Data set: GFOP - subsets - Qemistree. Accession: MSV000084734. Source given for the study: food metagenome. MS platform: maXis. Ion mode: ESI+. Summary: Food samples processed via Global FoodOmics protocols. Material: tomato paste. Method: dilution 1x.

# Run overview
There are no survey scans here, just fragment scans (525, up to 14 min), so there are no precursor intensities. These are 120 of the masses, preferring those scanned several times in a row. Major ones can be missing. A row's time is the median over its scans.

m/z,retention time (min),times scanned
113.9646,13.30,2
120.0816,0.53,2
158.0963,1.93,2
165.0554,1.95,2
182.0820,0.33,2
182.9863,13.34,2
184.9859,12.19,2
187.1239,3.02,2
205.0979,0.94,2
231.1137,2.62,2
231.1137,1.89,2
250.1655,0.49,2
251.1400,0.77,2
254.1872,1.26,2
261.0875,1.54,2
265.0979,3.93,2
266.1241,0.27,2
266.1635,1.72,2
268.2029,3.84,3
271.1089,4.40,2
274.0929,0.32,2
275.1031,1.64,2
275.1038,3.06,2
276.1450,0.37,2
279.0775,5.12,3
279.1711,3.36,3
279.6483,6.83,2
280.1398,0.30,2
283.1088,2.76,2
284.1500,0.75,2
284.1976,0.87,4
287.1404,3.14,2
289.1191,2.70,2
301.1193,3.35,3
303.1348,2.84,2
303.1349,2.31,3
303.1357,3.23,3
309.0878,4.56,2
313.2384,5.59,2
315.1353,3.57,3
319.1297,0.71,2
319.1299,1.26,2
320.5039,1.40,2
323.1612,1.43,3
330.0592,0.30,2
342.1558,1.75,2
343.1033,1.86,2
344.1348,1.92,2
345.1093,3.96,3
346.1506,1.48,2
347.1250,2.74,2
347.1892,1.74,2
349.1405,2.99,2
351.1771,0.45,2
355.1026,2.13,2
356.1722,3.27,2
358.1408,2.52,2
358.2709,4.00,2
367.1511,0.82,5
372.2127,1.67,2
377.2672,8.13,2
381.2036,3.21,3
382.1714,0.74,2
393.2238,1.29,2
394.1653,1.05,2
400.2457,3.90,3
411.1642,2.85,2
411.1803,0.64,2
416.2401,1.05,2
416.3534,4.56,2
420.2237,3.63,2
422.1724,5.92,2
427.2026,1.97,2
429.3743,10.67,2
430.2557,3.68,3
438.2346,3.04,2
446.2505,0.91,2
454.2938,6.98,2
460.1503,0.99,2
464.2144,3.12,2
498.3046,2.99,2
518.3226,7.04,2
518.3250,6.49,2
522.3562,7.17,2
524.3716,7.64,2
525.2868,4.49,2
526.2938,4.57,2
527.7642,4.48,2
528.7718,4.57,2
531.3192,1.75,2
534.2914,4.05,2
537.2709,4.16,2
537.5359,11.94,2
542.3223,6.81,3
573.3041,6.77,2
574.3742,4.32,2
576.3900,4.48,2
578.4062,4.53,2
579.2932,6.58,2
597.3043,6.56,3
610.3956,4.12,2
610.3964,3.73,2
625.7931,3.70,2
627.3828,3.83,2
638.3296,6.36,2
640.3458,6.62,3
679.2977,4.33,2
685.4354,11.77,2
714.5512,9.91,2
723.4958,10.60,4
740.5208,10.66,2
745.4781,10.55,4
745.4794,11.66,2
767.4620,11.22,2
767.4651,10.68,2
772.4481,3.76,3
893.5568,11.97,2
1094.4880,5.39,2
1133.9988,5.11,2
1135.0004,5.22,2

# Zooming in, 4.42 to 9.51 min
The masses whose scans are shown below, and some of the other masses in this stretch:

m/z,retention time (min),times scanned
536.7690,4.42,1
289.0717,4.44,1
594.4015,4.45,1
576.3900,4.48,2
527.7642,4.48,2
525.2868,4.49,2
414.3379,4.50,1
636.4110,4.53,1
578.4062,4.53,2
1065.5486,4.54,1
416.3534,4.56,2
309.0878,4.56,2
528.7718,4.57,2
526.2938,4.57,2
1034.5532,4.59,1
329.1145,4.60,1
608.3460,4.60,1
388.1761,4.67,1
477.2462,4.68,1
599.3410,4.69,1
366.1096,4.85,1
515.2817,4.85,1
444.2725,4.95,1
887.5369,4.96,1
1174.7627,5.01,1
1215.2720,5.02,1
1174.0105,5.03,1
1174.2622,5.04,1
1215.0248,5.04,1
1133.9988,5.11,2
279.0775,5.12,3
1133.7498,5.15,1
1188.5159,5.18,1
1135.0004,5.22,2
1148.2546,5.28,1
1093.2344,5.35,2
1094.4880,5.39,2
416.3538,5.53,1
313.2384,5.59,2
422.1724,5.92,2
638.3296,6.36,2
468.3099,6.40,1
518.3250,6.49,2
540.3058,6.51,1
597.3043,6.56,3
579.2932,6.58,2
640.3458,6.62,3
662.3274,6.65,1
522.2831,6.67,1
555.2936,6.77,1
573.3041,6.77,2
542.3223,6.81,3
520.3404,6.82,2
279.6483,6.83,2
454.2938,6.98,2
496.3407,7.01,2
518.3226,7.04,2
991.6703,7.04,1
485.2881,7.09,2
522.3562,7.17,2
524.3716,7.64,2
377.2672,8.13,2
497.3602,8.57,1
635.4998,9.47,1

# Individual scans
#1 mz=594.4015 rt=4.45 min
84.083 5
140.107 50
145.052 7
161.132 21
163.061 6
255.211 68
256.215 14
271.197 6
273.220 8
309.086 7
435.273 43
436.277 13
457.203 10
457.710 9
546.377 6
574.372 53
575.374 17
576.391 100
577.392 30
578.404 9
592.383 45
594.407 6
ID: Tentative composition C33H56NO8+. Another ion of the same compound would help confirm this.

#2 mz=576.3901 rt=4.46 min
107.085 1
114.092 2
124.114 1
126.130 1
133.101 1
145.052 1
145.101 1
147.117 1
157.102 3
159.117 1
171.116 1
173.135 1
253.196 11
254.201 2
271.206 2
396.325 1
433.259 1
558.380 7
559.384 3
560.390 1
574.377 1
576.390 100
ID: Tentatively 3beta-{O-glucopyranosyloxy}-22alphaN-spirosol-5-ene, CC1CCC2(NC1)OC1CC3C4CC=C5CC(OC6OC(CO)C(O)C(O)C6O)CCC5(C)C4CCC3(C)C1C2C or a related isomer (C33H53NO7, [M+H]+). Likely class: Steroids and steroid derivatives.
Annotated peaks:
- 576.390 C33H54NO7+ (precursor)
- 558.380 C33H52NO6+ loss of H2O
- 433.259 C25H37O6+
- 253.196 C19H25+
- 173.135 C13H17+
- 159.117 C12H15+
- 157.102 C12H13+
- 147.117 C11H15+
- 145.101 C11H13+
- 133.101 C10H13+
- 124.114 C8H14N+
- 114.092 C6H12NO+
- 107.085 C8H11+

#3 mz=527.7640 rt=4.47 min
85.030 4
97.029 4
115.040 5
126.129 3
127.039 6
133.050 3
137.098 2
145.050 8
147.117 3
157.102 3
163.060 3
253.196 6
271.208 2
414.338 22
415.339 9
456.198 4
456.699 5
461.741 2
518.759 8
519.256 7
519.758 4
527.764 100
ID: Low-mass fragments fit 157.102 C12H13+, 147.117 C11H15+, 126.129 C8H16N+, 115.040 C5H7O3+, 97.029 C5H5O2+, 85.030 C4H5O2+. Formula: undetermined. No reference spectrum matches.

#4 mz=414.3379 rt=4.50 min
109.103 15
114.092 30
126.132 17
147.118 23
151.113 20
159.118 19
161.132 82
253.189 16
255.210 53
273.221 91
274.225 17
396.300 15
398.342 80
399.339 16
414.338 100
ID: Tentative composition C27H44NO2+. This spectrum alone may not be enough to confirm it.

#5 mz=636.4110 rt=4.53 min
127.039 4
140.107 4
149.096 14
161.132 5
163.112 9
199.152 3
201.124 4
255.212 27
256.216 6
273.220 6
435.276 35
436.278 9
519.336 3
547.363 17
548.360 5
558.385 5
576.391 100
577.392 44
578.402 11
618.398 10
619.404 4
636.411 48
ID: C35H58NO9+; most likely C35H57NO9 as [M+H]+. No structure assigned.
Ranked candidates for C35H57NO9 [M+H]+:
- 0.19 CC(=O)OC1CC(C)CNC12OC1CC3C4CCC5CC(OC6OC(CO)C(O)C(O)C6O)CCC5(C)C4CCC3(C)C1C2C (in silico)
- 0.81 something else
Annotated peaks:
- 636.411 C35H58NO9+ (precursor)
- 576.391 C33H54NO7+ loss of C2H4O2
- 558.385 C33H52NO6+ loss of C2H6O3
- 548.360 C31H50NO7+ loss of C4H8O2
- 435.276 C25H39O6+
- 255.212 C19H27+
- 163.112 C11H15O+
- 149.096 C10H13O+

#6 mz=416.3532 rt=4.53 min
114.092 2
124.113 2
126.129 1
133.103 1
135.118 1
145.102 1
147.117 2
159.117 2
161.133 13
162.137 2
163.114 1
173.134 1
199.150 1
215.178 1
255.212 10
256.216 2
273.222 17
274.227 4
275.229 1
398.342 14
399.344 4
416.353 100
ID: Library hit: Tomatidine; C27H45NO2; [M+H]+; CC1CCC2(NC1)OC1CC3C4CCC5CC(O)CCC5(C)C4CCC3(C)C1C2C.
Annotated peaks:
- 416.353 C27H46NO2+ (precursor)
- 398.342 C27H44NO+ loss of H2O
- 273.222 C19H29O+
- 255.212 C19H27+
- 161.133 C12H17+
- 147.117 C11H15+
- 145.102 C11H13+
- 135.118 C10H15+
- 126.129 C8H16N+
- 124.113 C8H14N+
- 114.092 C6H12NO+

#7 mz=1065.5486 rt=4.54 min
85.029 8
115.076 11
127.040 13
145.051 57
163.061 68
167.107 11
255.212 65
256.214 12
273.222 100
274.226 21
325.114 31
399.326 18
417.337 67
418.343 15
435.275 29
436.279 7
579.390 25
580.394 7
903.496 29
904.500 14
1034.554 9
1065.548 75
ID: Composition C51H85O23+; not identified further.
Annotated peaks:
- 1065.548 C51H85O23+ (precursor)
- 903.496 C45H75O18+
- 435.275 C25H39O6+
- 417.337 C27H45O3+
- 399.326 C27H43O2+
- 325.114 C12H21O10+
- 273.222 C19H29O+
- 255.212 C19H27+
- 167.107 C10H15O2+
- 163.061 C6H11O5+
- 145.051 C6H9O4+
- 127.040 C6H7O3+
- 115.076 C6H11O2+
- 85.029 C4H5O2+

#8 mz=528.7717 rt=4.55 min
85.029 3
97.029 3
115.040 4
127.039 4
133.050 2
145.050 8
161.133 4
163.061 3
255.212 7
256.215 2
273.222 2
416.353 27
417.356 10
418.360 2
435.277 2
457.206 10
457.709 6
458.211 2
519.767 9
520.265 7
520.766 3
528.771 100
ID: Low-mass fragments fit 161.133 C12H17+, 115.040 C5H7O3+, 97.029 C5H5O2+, 85.029 C4H5O2+. Formula: undetermined. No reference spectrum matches.

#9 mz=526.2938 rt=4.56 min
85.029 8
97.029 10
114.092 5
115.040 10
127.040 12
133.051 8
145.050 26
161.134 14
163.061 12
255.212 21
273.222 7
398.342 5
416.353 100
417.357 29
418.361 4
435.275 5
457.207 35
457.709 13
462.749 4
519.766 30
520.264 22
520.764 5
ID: Low-mass fragments fit 161.134 C12H17+, 127.040 C6H7O3+, 115.040 C5H7O3+, 114.092 C6H12NO+, 85.029 C4H5O2+. Formula: undetermined. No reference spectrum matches.

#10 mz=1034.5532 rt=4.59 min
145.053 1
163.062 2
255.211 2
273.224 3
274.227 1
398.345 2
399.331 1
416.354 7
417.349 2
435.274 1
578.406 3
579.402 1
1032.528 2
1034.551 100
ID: Formula: undetermined. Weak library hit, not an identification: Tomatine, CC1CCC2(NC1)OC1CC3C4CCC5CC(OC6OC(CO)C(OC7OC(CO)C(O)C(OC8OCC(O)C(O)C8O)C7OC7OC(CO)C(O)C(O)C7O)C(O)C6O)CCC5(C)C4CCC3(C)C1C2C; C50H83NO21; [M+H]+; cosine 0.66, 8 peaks. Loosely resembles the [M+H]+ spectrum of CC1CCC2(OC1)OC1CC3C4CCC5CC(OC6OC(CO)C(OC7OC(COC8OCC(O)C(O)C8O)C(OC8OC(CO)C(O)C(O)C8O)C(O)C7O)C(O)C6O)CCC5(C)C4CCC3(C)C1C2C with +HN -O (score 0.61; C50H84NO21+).

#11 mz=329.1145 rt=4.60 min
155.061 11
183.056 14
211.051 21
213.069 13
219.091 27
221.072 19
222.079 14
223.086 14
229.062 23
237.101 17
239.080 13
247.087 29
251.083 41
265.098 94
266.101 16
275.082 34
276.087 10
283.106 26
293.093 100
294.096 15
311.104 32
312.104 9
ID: C17H17N2O5+; most likely C17H16N2O5 as [M+H]+. No structure assigned.
Ranked candidates for C17H16N2O5 [M+H]+:
- 0.17 O=C(O)c1cc2c([nH]c3ccccc32)c(C(=O)CCC(O)CO)n1 (in silico)
- 0.83 something else
Annotated peaks:
- 311.104 C17H15N2O4+ loss of H2O
- 293.093 C17H13N2O3+ loss of 2 H2O
- 275.082 C14H13NO5+•
- 265.098 C16H13N2O2+ loss of CH2O2 + H2O
- 251.083 C15H11N2O2+ loss of C2H6O3
- 247.087 C16H11N2O+
- 239.080 C11H13NO5+•
- 229.062 C12H9N2O3+
- 223.086 C11H13NO4+•
- 222.079 C11H12NO4+
- 221.072 C14H9N2O+
- 219.091 C12H13NO3+•
- 211.051 C12H7N2O2+
- 183.056 C11H7N2O+
- 155.061 C10H7N2+

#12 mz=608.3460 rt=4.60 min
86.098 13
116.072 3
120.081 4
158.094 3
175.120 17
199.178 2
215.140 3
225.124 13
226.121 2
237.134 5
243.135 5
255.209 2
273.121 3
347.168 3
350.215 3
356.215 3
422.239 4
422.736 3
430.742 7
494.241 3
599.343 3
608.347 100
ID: Low-mass fragments fit 120.081 C8H10N+, 116.072 C5H10NO2+, 86.098 C5H12N+. Formula: undetermined. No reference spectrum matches.

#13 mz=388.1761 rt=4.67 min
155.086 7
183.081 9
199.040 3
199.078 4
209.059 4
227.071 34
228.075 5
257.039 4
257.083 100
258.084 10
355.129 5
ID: C21H26NO6+; most likely C21H22O6 as [M+NH4]+. No structure assigned.
Annotated peaks:
- 257.083 C15H13O4+
- 227.071 C14H11O3+
- 183.081 C13H11O+
- 155.086 C12H11+

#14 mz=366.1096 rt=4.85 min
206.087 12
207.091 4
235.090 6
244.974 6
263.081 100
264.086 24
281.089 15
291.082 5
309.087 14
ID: Tentative formulas, best first: C15H22NNaO6P+, score 0.22. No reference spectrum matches.

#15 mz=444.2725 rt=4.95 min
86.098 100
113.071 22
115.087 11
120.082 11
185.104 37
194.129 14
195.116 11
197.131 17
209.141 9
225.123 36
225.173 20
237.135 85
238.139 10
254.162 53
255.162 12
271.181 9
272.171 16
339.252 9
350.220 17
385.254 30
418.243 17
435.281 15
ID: Low-mass fragments fit 120.082 C8H10N+, 115.087 C5H11N2O+, 86.098 C5H12N+. Formula: undetermined. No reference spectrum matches.

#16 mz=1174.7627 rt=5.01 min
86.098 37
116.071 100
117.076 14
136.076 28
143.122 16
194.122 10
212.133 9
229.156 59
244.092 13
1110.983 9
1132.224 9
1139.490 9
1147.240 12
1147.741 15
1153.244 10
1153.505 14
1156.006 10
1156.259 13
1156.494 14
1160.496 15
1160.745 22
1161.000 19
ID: Low-mass fragments fit 116.071 C5H10NO2+, 86.098 C5H12N+. Formula: undetermined. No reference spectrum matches.

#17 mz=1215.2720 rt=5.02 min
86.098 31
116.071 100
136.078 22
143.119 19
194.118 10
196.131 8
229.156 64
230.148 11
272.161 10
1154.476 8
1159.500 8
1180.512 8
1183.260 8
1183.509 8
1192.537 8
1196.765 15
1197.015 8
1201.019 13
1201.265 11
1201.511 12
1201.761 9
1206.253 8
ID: Low-mass fragments fit 143.119 C7H15N2O+, 116.071 C5H10NO2+, 86.098 C5H12N+. Formula: undetermined. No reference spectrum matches.

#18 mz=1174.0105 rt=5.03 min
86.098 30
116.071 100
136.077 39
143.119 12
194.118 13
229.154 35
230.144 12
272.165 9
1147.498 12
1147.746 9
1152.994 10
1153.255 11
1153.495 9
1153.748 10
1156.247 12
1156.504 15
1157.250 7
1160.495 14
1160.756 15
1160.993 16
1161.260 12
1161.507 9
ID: Low-mass fragments fit 143.119 C7H15N2O+, 136.077 C8H10NO+, 116.071 C5H10NO2+, 86.098 C5H12N+. Formula: undetermined. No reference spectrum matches.

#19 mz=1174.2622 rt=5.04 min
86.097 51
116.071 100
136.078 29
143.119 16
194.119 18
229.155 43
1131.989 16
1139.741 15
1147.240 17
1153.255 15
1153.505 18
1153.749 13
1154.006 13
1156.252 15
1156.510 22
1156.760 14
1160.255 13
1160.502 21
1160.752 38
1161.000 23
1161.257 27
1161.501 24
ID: Precursor loses H2O to 1156.252. Low-mass fragments fit 143.119 C7H15N2O+, 116.071 C5H10NO2+, 86.097 C5H12N+. Formula: undetermined. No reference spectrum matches.

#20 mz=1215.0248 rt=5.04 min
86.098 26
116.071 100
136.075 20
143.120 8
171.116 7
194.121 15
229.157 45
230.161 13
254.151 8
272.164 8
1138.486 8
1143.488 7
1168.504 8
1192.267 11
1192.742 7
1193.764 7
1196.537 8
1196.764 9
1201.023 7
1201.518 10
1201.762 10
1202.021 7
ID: Low-mass fragments fit 116.071 C5H10NO2+, 86.098 C5H12N+. Formula: undetermined. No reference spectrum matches.

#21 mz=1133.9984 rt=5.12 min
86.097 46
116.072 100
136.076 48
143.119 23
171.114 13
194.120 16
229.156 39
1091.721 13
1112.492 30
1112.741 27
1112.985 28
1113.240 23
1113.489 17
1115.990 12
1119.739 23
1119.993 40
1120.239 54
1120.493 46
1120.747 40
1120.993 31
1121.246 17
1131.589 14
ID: Precursor loses H2O to 1115.990. Low-mass fragments fit 143.119 C7H15N2O+, 116.072 C5H10NO2+, 86.097 C5H12N+. Formula: undetermined. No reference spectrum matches.

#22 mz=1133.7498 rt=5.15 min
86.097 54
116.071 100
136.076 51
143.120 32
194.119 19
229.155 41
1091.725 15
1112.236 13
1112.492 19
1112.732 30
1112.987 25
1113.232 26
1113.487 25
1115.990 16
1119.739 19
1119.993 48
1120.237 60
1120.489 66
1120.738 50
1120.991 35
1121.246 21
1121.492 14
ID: Low-mass fragments fit 143.120 C7H15N2O+, 116.071 C5H10NO2+, 86.097 C5H12N+. Formula: undetermined. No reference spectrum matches.

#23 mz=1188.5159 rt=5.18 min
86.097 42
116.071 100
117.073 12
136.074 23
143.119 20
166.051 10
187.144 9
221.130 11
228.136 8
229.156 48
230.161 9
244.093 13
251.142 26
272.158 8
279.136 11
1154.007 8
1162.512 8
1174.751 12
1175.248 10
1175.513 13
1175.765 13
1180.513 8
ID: Low-mass fragments fit 116.071 C5H10NO2+, 86.097 C5H12N+. Formula: undetermined. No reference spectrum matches.

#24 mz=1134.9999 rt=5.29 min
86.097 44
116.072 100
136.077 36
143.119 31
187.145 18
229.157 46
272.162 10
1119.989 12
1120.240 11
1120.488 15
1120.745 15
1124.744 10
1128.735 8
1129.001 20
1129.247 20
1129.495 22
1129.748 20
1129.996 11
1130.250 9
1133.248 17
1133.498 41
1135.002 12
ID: Low-mass fragments fit 136.077 C8H10NO+, 116.072 C5H10NO2+, 86.097 C5H12N+. Formula: undetermined. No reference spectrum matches.

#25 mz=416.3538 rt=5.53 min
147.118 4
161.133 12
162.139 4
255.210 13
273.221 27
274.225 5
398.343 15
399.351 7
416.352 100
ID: Tentative composition C27H46NO2+. This spectrum alone may not be enough to confirm it.

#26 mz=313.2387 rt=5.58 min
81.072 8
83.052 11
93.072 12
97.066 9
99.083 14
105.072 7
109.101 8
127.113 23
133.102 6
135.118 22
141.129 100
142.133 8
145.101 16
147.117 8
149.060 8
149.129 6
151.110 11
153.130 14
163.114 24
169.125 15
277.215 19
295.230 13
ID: Precursor loses H2O to 295.230. Tentative formulas, best first: C18H33O4+, score 0.86. If right, neutral C18H32O4, [M+H]+. Under C18H33O4+: fragment formulas: 295.230 C18H31O3+, 147.117 C11H15+, 141.129 C9H17O+, 135.118 C10H15+, 133.102 C10H13+, 127.113 C8H15O+, 109.101 C8H13+, 97.066 C6H9O+. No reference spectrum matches.

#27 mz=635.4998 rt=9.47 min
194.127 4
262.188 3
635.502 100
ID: Tentative composition C37H67N2O6+. Another ion of the same compound would help confirm this.

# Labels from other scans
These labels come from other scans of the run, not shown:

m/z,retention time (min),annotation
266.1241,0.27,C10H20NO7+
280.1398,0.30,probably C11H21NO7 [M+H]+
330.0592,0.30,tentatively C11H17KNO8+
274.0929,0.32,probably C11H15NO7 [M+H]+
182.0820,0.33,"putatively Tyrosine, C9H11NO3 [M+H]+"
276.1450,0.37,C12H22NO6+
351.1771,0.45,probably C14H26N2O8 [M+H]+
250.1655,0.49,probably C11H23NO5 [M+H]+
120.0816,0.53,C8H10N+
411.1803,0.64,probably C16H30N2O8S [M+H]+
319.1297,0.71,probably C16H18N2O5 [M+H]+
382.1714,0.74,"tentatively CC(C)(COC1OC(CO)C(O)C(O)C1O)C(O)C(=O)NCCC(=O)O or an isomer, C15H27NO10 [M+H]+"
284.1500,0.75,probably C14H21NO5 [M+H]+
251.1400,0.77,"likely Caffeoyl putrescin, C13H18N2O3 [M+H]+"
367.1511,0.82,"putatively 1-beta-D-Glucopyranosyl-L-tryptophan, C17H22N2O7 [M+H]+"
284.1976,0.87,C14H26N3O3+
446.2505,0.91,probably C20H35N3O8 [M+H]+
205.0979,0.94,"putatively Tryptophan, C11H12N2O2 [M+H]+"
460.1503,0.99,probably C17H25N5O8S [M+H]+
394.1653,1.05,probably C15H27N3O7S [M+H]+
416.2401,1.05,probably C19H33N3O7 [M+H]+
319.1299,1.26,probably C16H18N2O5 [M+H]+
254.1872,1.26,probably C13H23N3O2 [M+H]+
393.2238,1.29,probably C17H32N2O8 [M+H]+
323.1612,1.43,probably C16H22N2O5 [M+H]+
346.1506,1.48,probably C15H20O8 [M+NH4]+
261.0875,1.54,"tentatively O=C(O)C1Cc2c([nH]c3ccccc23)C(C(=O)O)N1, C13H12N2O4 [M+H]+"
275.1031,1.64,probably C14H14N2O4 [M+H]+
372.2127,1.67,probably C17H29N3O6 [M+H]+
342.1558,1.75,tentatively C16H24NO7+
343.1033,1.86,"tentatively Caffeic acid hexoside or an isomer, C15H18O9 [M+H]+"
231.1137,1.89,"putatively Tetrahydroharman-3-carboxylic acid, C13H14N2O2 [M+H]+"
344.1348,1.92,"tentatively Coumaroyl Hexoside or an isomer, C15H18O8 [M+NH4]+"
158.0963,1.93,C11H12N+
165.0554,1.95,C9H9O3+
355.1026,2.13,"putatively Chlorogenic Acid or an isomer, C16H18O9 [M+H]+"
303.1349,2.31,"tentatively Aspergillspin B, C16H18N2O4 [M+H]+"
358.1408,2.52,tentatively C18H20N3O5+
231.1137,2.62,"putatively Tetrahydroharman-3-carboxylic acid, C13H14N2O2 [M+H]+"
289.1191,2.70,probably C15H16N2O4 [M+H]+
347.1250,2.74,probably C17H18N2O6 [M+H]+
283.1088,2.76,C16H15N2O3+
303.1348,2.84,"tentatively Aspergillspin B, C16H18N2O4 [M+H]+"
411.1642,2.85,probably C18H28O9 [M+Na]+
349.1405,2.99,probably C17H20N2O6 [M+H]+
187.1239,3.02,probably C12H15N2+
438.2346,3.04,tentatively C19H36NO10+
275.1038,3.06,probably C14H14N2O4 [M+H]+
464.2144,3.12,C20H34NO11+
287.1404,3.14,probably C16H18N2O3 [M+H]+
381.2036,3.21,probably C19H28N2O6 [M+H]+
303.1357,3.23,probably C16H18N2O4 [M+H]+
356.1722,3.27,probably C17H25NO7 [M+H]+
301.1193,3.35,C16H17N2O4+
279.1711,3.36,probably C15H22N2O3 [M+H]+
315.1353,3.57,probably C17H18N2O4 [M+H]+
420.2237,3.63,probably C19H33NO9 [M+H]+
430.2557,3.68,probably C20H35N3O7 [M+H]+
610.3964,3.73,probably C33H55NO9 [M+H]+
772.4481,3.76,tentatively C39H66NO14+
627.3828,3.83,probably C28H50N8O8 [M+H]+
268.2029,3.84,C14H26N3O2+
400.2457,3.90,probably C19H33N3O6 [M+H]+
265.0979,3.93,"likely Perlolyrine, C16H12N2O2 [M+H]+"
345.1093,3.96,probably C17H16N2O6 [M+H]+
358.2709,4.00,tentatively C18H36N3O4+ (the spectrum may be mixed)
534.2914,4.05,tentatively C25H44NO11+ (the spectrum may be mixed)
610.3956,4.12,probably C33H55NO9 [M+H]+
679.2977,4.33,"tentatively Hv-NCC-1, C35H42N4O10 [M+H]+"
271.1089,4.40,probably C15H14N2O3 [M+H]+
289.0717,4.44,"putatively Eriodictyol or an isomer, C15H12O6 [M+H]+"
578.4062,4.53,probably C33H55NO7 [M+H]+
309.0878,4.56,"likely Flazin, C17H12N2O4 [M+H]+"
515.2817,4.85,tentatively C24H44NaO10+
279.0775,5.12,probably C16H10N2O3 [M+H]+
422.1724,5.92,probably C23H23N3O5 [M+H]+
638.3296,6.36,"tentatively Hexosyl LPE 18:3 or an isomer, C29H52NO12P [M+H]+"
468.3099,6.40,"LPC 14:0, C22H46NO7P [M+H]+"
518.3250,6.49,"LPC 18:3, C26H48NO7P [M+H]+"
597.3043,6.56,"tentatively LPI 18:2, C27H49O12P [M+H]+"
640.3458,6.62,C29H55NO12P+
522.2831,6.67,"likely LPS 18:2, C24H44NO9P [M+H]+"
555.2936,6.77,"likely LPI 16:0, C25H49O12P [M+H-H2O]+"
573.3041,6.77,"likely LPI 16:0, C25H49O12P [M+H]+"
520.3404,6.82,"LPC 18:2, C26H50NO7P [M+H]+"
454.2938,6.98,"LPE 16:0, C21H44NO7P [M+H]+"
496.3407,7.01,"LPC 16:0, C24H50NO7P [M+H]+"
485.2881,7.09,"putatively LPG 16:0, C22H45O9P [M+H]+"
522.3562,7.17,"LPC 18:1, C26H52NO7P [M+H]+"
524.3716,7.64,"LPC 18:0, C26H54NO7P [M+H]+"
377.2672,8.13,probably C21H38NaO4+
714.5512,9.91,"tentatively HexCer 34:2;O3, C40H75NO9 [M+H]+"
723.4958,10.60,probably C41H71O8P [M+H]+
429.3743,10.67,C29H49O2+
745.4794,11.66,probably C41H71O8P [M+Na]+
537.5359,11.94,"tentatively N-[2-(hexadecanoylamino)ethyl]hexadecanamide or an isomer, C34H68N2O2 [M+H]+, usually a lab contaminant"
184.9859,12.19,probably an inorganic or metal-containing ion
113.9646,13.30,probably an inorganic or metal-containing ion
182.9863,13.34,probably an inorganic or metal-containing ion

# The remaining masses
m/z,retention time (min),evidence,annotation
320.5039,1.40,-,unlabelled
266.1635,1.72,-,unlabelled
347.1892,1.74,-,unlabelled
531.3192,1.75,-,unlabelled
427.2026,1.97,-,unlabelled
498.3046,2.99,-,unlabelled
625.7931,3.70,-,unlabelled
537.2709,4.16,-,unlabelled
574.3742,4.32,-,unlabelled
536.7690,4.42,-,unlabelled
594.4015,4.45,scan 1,tentatively C33H56NO8+
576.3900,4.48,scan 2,"tentatively 3beta-{O-glucopyranosyloxy}-22alphaN-spirosol-5-ene or an isomer, C33H53NO7 [M+H]+"
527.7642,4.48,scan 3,unlabelled
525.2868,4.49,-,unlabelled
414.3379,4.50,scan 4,tentatively C27H44NO2+
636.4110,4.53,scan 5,probably C35H57NO9 [M+H]+
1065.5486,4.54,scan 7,C51H85O23+
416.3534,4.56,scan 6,"putatively Tomatidine, C27H45NO2 [M+H]+"
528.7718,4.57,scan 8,unlabelled
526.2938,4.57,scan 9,unlabelled
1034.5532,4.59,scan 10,unlabelled
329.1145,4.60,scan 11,probably C17H16N2O5 [M+H]+
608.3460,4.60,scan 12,unlabelled
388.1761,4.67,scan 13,probably C21H22O6 [M+NH4]+
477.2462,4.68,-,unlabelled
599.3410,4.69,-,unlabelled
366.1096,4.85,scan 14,unlabelled
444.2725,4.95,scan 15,unlabelled
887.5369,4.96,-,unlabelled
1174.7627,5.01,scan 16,unlabelled
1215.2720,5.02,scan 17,unlabelled
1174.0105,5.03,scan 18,unlabelled
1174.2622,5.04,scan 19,unlabelled
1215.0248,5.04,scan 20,unlabelled
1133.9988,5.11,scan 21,unlabelled
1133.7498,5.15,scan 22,unlabelled
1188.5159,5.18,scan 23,unlabelled
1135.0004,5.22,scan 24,unlabelled
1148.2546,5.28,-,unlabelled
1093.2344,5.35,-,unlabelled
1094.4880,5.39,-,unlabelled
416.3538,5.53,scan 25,tentatively C27H46NO2+
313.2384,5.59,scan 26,unlabelled
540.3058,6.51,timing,probably [M+Na]+ of the molecule that gives 518.3250 (LPC 18:3)
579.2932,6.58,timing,probably [M+H-H2O]+ of the molecule that gives 597.3043 (tentatively LPI 18:2)
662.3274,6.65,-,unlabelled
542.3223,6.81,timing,probably [M+Na]+ of the molecule that gives 520.3404 (LPC 18:2)
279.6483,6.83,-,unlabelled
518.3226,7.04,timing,probably [M+Na]+ of the molecule that gives 496.3407 (LPC 16:0)
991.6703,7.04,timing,probably [2M+H]+ of the molecule that gives 496.3407 (LPC 16:0)
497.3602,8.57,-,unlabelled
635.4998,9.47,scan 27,tentatively C37H67N2O6+
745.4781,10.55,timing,probably [M+Na]+ of the molecule that gives 723.4958 (C41H71O8P)
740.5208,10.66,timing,probably [M+NH4]+ of the molecule that gives 723.4958 (C41H71O8P)
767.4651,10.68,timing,probably [M+2Na-H]+ of the molecule that gives 723.4958 (C41H71O8P)
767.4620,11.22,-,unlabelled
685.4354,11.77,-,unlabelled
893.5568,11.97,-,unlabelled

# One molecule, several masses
- At 6.49 min, 2 masses probably come from one molecule, LPC 18:3 (C26H48NO7P): 518.3250 [M+H]+ and 540.3058 [M+Na]+.
- At 6.56 min, 2 masses probably come from one molecule, tentatively LPI 18:2 (C27H49O12P): 597.3043 [M+H]+ and 579.2932 [M+H-H2O]+.
- At 6.82 min, 2 masses probably come from one molecule, LPC 18:2 (C26H50NO7P): 520.3404 [M+H]+ and 542.3223 [M+Na]+.
- At 7.01 min, 3 masses probably come from one molecule, LPC 16:0 (C24H50NO7P): 496.3407 [M+H]+, 518.3226 [M+Na]+ and 991.6703 [2M+H]+.
- At 10.60 min, 4 masses probably come from one molecule, C41H71O8P: 723.4958 [M+H]+, 745.4781 [M+Na]+, 740.5208 [M+NH4]+ and 767.4651 [M+2Na-H]+.